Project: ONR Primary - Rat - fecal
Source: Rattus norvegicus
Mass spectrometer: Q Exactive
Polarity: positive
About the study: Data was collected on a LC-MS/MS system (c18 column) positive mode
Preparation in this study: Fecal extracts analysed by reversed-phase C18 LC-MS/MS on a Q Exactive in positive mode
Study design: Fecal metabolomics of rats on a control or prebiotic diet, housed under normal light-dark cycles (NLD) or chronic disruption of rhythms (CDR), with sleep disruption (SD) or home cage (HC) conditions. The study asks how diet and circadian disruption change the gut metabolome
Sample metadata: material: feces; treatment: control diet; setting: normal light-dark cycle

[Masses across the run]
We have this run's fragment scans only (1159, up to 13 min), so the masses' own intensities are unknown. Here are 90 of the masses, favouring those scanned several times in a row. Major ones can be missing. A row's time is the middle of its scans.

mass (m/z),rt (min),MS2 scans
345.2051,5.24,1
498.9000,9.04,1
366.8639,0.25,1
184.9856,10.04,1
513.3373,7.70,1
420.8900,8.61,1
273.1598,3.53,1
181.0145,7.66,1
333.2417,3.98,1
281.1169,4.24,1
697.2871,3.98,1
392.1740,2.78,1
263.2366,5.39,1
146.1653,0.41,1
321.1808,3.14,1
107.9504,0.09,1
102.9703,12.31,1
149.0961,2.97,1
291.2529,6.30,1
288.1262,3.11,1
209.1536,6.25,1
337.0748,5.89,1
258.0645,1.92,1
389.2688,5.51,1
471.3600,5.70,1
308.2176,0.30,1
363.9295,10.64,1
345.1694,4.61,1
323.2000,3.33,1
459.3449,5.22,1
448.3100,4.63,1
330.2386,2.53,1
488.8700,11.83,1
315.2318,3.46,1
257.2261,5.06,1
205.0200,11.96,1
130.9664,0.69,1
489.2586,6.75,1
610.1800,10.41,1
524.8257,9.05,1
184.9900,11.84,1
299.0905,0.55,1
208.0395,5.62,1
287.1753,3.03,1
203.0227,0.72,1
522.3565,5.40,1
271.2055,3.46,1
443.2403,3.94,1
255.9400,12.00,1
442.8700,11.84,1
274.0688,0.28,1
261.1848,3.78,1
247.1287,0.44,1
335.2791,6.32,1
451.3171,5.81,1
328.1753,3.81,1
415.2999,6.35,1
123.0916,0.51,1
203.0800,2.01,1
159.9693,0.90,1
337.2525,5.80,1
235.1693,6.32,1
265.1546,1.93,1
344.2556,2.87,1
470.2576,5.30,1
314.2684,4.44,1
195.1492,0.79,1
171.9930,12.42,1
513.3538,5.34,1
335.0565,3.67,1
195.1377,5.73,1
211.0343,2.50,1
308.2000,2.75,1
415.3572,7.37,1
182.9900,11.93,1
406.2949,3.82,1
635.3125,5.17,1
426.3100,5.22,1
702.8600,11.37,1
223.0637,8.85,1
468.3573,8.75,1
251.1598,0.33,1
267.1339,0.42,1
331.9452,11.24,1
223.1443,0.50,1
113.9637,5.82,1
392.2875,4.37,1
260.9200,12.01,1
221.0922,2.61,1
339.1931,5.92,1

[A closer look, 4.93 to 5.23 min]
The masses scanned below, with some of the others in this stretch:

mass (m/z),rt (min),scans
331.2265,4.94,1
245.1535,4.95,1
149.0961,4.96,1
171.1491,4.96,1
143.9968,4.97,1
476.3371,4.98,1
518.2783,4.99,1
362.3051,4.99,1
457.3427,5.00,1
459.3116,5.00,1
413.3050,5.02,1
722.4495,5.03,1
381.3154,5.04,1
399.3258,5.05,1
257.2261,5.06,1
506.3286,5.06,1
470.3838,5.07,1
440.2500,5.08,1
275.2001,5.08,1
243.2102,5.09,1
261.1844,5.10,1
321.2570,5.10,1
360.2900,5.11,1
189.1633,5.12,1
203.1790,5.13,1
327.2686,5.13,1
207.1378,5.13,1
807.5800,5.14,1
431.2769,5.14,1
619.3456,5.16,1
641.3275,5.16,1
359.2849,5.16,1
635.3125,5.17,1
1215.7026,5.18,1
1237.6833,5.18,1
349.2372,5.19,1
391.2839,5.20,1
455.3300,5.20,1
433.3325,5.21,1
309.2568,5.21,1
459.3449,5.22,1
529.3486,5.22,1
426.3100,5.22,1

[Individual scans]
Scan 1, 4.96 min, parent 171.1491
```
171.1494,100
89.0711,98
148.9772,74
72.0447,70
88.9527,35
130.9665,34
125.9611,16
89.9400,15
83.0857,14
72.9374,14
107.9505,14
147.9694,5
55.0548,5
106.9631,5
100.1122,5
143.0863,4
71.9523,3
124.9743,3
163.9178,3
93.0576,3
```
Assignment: Ion formula C9H19N2O+; adduct and structure open.

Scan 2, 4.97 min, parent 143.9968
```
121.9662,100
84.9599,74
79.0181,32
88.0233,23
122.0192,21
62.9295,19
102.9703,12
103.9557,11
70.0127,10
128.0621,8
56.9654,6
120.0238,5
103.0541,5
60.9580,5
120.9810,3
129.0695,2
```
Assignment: Likely inorganic or metal-containing ion. This scan alone may not settle the call.

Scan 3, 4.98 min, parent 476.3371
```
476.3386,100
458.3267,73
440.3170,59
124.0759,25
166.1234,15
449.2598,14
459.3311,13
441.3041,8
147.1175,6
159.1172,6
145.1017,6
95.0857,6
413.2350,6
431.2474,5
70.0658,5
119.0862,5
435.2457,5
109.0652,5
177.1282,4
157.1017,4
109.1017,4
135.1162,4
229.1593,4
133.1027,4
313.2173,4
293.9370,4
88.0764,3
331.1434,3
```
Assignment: Ion formula C28H46NO5+; adduct and structure open.
Assigned peaks: 70.0658: C4H8N+ | 88.0764: C4H10NO+ | 95.0857: C7H11+ | 109.0652: C7H9O+ | 109.1017: C8H13+ | 119.0862: C9H11+ | 124.0759: C7H10NO+ | 135.1162: C10H15+ | 145.1017: C11H13+ | 147.1175: C11H15+ | 157.1017: C12H13+ | 159.1172: C12H15+ | 166.1234: C10H16NO+ | 177.1282: C12H17O+ | 229.1593: C16H21O+ | 313.2173: C21H29O2+ loss of C7H17NO3 | 440.3170: C28H42NO3+ loss of 2 H2O | 458.3267: C28H44NO4+ loss of H2O | 476.3386: C28H46NO5+ (precursor)

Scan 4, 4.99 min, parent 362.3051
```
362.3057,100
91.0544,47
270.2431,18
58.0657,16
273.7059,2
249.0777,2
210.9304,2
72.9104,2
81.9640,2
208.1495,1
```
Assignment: [M]+ of C23H40NO2; probably C[N+](C)(CCCCCCCCCCCCCC(=O)O)Cc1ccccc1 or a near isomer.
Assigned peaks: 58.0657: C3H8N+ | 91.0544: C7H7+ | 270.2431: C16H32NO2+ loss of C7H8 | 362.3057: C23H40NO2+ (precursor)

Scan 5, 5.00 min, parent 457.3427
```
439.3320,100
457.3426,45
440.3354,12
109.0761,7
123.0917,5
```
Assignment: C28H45N2O3+; most likely C28H44N2O3 as [M+H]+. No structure assigned.
Assigned peaks: 109.0761: C6H9N2+ | 123.0917: C7H11N2+ | 439.3320: C28H43N2O2+ loss of H2O | 457.3426: C28H45N2O3+ (precursor)

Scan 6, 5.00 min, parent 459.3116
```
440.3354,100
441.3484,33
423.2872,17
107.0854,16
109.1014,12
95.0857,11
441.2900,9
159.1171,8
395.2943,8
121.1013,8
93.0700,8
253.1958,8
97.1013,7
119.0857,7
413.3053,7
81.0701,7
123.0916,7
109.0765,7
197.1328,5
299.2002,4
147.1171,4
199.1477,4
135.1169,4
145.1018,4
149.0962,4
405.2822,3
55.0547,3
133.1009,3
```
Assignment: Ion formula C28H43O5+; adduct and structure open. This scan alone may not settle the call. Much of the strong signal is not assigned to this ion.

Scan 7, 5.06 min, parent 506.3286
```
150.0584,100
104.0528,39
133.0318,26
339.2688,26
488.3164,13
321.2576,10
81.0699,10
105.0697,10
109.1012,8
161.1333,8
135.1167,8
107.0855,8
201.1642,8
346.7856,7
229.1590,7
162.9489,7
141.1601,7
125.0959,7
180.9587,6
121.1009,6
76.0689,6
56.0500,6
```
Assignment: Ion formula C29H48NO4S+; adduct and structure open.
Assigned peaks: 56.0500: C3H6N+ | 81.0699: C6H9+ | 104.0528: C4H10NS+ | 105.0697: C8H9+ | 107.0855: C8H11+ | 109.1012: C8H13+ | 121.1009: C9H13+ | 125.0959: C8H13O+ | 133.0318: C5H9O2S+ | 135.1167: C10H15+ | 150.0584: C5H12NO2S+ | 161.1333: C12H17+ | 201.1642: C15H21+ | 229.1590: C16H21O+ | 321.2576: C24H33+ | 339.2688: C24H35O+ loss of C5H13NO3S

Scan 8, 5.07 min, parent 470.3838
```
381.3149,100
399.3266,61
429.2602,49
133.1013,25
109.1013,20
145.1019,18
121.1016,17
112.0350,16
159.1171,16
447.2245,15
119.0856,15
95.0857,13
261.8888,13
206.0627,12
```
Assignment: C27H52NO5+; most likely C27H48O5 as [M+NH4]+. No structure assigned.
Assigned peaks: 95.0857: C7H11+ | 109.1013: C8H13+ | 119.0856: C9H11+ | 121.1016: C9H13+ | 133.1013: C10H13+ | 145.1019: C11H13+ | 159.1171: C12H15+ | 381.3149: C27H41O+ | 399.3266: C27H43O2+

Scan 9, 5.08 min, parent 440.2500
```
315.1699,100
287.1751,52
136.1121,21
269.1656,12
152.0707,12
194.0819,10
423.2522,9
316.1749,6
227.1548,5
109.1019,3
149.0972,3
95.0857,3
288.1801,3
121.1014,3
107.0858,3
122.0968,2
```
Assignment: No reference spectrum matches. Formula: undetermined. Small ions: 152.0707 C8H10NO2+, 136.1121 C9H14N+.

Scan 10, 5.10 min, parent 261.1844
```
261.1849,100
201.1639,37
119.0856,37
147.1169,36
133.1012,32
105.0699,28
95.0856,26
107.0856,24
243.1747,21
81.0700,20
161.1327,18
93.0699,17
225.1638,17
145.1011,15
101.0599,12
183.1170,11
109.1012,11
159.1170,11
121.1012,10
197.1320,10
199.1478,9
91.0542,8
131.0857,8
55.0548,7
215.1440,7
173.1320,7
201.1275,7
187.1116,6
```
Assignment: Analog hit: Walleminone | C=C1CC(O)C(O)C(C)C(=O)CC2C1CC2(C)C | [M+H-H2O]+ | delta +26.0157 | +C2H2. Ion formula C17H25O2+. Most simply C2H2 more (two carbons and a double bond), position undetermined. The link is tentative.
Assigned peaks: 81.0700: C6H9+ loss of C11H16O2 | 91.0542: C7H7+ loss of C10H18O2 | 93.0699: C7H9+ loss of C10H16O2 | 95.0856: C7H11+ loss of C10H14O2 | 105.0699: C8H9+ loss of C9H16O2 | 107.0856: C8H11+ loss of C9H14O2 | 109.1012: C8H13+ loss of C9H12O2 | 119.0856: C9H11+ loss of C8H14O2 | 121.1012: C9H13+ loss of C8H12O2 | 131.0857: C10H11+ loss of C7H14O2 | 133.1012: C10H13+ loss of C7H12O2 | 145.1011: C11H13+ loss of C6H12O2 | 147.1169: C11H15+ loss of C6H10O2 | 159.1170: C12H15+ loss of C5H10O2 | 161.1327: C12H17+ loss of C5H8O2 | 173.1320: C13H17+ loss of C4H8O2 | 183.1170: C14H15+ | 187.1116: C13H15O+ loss of C4H10O | 197.1320: C15H17+ | 199.1478: C15H19+ loss of C2H6O2 | 201.1275: C14H17O+ loss of C3H8O | 201.1639: C15H21+ loss of C2H4O2 | 225.1638: C17H21+ loss of 2 H2O | 243.1747: C17H23O+ loss of H2O | 261.1849: C17H25O2+ (precursor)

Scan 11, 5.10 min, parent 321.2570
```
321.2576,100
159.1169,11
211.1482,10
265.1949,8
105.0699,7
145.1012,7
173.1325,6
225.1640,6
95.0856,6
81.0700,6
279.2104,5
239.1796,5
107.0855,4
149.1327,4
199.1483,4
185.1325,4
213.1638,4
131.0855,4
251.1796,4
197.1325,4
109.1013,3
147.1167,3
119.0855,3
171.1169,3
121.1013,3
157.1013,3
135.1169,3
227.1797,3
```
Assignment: Best ion formula, uncertain: C24H33+. This scan alone may not settle the call.
Ranked candidates for C24H36O2 [M+H-2H2O]+: CC12CCC(O)CC1=CC(O)C1C2CCC2(C)C(C3=CCCC3)CCC12: 0.26 | CC#CC(C)(O)C1CCC2C3CC=C4CC(O)CCC4(C)C3CCC21C: 0.05 | CC12CCC(C3=CCCC3)CC1=CC(O)C1C2CCC2(C)C(O)CCC12: 0.05 | C=CCC1(O)CC2C3CC=C4CC(O)CCC4(C)C3CCC2(C)C1=CC: 0.03 | something else: 0.61
Assigned peaks: 81.0700: C6H9+ | 95.0856: C7H11+ | 105.0699: C8H9+ | 107.0855: C8H11+ | 109.1013: C8H13+ | 119.0855: C9H11+ | 121.1013: C9H13+ | 131.0855: C10H11+ loss of C14H22 | 135.1169: C10H15+ loss of C14H18 | 145.1012: C11H13+ loss of C13H20 | 147.1167: C11H15+ loss of C13H18 | 149.1327: C11H17+ loss of C13H16 | 157.1013: C12H13+ loss of C12H20 | 159.1169: C12H15+ loss of C12H18 | 171.1169: C13H15+ loss of C11H18 | 173.1325: C13H17+ loss of C11H16 | 185.1325: C14H17+ loss of C10H16 | 197.1325: C15H17+ loss of C9H16 | 199.1483: C15H19+ loss of C9H14 | 211.1482: C16H19+ loss of C8H14 | 213.1638: C16H21+ loss of C8H12 | 225.1640: C17H21+ loss of C7H12 | 227.1797: C17H23+ loss of C7H10 | 239.1796: C18H23+ loss of C6H10 | 251.1796: C19H23+ loss of C5H10 | 265.1949: C20H25+ loss of C4H8 | 279.2104: C21H27+ loss of C3H6 | 321.2576: C24H33+ (precursor)

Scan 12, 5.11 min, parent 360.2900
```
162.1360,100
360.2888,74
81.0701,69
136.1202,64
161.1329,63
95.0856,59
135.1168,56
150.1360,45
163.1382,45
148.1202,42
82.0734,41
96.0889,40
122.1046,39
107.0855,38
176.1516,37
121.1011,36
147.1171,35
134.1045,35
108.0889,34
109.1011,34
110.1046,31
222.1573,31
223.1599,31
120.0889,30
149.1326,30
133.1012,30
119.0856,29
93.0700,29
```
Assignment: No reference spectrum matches. Formula: undetermined. Small ions: 161.1329 C12H17+, 149.1326 C11H17+, 147.1171 C11H15+, 135.1168 C10H15+, 133.1012 C10H13+, 121.1011 C9H13+, 119.0856 C9H11+, 109.1011 C8H13+, 107.0855 C8H11+, 95.0856 C7H11+, 93.0700 C7H9+, 81.0701 C6H9+.

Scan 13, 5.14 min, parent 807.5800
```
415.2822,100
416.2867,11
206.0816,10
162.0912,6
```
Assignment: Ion formula C48H80NaO8+; adduct and structure open.
Assigned peaks: 415.2822: C24H40NaO4+

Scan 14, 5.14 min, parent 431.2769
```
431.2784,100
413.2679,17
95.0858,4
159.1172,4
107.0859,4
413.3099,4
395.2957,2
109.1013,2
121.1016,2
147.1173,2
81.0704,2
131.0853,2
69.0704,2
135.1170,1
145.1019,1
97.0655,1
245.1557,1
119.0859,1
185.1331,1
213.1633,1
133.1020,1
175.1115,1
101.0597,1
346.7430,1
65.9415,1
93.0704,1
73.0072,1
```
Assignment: [M+Na]+ of C24H40O5; a weak lead is cholic acid, CC(CCC(=O)O)C1CCC2C3C(O)CC4CC(O)CCC4(C)C3CC(O)C12C or something close to it.
Ranked candidates for C24H40O5 [M+Na]+: cholic acid, CC(CCC(=O)O)C1CCC2C3C(O)CC4CC(O)CCC4(C)C3CC(O)C12C: 0.14 | 3alpha,11beta,12beta-Trihydroxy-5beta-cholan-24-oic Acid, CC(CCC(=O)O)C1CCC2C3CCC4CC(O)CCC4(C)C3C(O)C(O)C12C: 0.12 | 3beta,5alpha,6beta-Trihydroxycholan-24-oic Acid, CC(CCC(=O)O)C1CCC2C3CC(O)C4(O)CC(O)CCC4(C)C3CCC12C: 0.06 | avicholic acid, CC(CCC(=O)O)C1C(O)CC2C3C(O)CC4CC(O)CCC4(C)C3CCC21C: 0.06 | CC(CCC(=O)O)C1CCC2C3C(O)CC4(O)CC(O)CCC4(C)C3CCC12C: 0.05 | something else: 0.57
Assigned peaks: 69.0704: C5H9+ | 81.0704: C6H9+ | 93.0704: C7H9+ | 95.0858: C7H11+ | 97.0655: C6H9O+ | 101.0597: C5H9O2+ | 107.0859: C8H11+ | 109.1013: C8H13+ | 119.0859: C9H11+ | 121.1016: C9H13+ | 131.0853: C10H11+ | 133.1020: C10H13+ | 135.1170: C10H15+ | 145.1019: C11H13+ | 147.1173: C11H15+ | 159.1172: C12H15+ | 175.1115: C12H15O+ | 185.1331: C14H17+ | 213.1633: C16H21+ | 413.2679: C24H38NaO4+ loss of H2O | 431.2784: C24H40NaO5+ (precursor)

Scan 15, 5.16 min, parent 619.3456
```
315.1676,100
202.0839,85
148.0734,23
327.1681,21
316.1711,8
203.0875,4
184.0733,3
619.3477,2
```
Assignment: [M+Na]+ of C33H48N4O6, probably Stercobilinogen, CCC1C(=O)NC(Cc2[nH]c(Cc3[nH]c(CC4NC(=O)C(C)C4CC)c(C)c3CCC(=O)O)c(CCC(=O)O)c2C)C1C.
Ranked candidates for C33H48N4O6 [M+Na]+: Stercobilinogen, CCC1C(=O)NC(Cc2[nH]c(Cc3[nH]c(CC4NC(=O)C(C)C4CC)c(C)c3CCC(=O)O)c(CCC(=O)O)c2C)C1C: 0.77 | something else: 0.23
Assigned peaks: 148.0734: C7H11NNaO+ | 202.0839: C10H13NNaO2+ | 619.3477: C33H48N4NaO6+ (precursor)

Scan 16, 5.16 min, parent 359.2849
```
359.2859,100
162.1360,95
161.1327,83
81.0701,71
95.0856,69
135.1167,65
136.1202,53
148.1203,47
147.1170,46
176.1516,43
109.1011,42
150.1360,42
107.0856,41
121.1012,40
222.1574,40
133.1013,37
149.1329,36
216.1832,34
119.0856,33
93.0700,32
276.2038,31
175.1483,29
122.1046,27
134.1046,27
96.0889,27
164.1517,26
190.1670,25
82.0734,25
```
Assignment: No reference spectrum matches. Formula: undetermined. Small ions: 149.1329 C11H17+, 147.1170 C11H15+, 135.1167 C10H15+, 133.1013 C10H13+, 121.1012 C9H13+, 119.0856 C9H11+, 109.1011 C8H13+, 107.0856 C8H11+, 95.0856 C7H11+, 93.0700 C7H9+, 81.0701 C6H9+.

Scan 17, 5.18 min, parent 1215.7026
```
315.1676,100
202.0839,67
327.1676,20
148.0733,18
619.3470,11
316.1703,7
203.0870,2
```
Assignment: Comes out with scan 15, and the two masses fit one molecule, C33H48N4O6, as [M+Na]+ there and [2M+Na]+ here. That would make the ion C66H96N8NaO12+.
Assigned peaks: 148.0733: C7H11NNaO+

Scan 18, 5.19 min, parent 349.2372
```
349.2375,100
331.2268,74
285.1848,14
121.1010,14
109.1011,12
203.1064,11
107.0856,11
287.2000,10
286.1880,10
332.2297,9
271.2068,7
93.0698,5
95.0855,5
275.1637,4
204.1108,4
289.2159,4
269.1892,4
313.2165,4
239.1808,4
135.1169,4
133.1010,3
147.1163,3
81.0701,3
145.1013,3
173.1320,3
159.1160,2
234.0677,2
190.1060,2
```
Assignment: C21H33O4+; most likely C21H32O4 as [M+H]+. No structure assigned. Likely class: Prenol lipids.
Ranked candidates for C21H32O4 [M+H]+: Alfadolone, CC12CC(=O)C3C(CCC4CC(O)CCC43C)C1CCC2C(=O)CO: 0.39 | CC(=O)C1(O)CCC2C3CCC4CC(O)CCC4(C)C3C(=O)CC21C: 0.06 | something else: 0.55
Assigned peaks: 81.0701: C6H9+ | 93.0698: C7H9+ | 95.0855: C7H11+ | 107.0856: C8H11+ | 109.1011: C8H13+ | 121.1010: C9H13+ | 133.1010: C10H13+ | 135.1169: C10H15+ | 147.1163: C11H15+ | 203.1064: C13H15O2+ loss of C8H18O2 | 239.1808: C18H23+ | 269.1892: C19H25O+ | 271.2068: C19H27O+ loss of C2H6O3 | 275.1637: C17H23O3+ loss of C4H10O | 285.1848: C19H25O2+ | 287.2000: C19H27O2+ loss of C2H6O2 | 289.2159: C19H29O2+ loss of C2H4O2 | 313.2165: C21H29O2+ loss of 2 H2O | 331.2268: C21H31O3+ loss of H2O | 349.2375: C21H33O4+ (precursor)

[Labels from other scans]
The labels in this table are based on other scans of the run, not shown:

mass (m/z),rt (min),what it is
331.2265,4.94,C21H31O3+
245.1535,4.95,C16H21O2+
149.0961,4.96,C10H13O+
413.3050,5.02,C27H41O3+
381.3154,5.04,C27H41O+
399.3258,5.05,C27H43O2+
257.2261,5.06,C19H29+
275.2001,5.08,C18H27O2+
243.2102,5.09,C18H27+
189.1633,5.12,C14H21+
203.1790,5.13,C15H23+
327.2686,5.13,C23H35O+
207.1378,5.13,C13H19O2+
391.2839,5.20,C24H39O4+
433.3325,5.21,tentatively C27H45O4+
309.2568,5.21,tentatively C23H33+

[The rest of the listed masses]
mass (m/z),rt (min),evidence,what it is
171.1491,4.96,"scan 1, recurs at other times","probably C9H19N2O+ (perhaps background, or a peak's tail)"
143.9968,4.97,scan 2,probably an inorganic or metal-containing ion
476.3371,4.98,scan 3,C28H46NO5+
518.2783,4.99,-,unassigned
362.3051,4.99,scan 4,"likely C[N+](C)(CCCCCCCCCCCCCC(=O)O)Cc1ccccc1 or an isomer, C23H40NO2 [M]+"
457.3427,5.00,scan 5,probably C28H44N2O3 [M+H]+
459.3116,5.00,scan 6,probably C28H43O5+ (the spectrum may be mixed)
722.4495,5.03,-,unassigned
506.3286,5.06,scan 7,C29H48NO4S+
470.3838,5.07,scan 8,probably C27H48O5 [M+NH4]+
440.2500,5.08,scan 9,unassigned
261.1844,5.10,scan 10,C17H25O2+
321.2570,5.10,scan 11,tentatively C24H33+
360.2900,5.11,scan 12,unassigned
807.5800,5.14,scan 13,C48H80NaO8+
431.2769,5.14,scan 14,"tentatively cholic acid or an isomer, C24H40O5 [M+Na]+"
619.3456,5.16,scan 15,"likely Stercobilinogen, C33H48N4O6 [M+Na]+"
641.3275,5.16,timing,probably [M+2Na-H]+ of the molecule that gives 619.3456 (likely Stercobilinogen)
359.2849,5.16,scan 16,unassigned
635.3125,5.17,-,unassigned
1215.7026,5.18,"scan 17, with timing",probably [2M+Na]+ of the molecule that gives 619.3456 (likely Stercobilinogen)
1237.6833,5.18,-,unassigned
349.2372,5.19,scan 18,probably C21H32O4 [M+H]+
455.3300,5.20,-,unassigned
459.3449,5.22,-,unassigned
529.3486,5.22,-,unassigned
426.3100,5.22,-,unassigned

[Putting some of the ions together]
- At 5.16 min, 3 masses probably come from one molecule, likely Stercobilinogen (C33H48N4O6): 619.3456 [M+Na]+, 641.3275 [M+2Na-H]+ and 1215.7026 [2M+Na]+.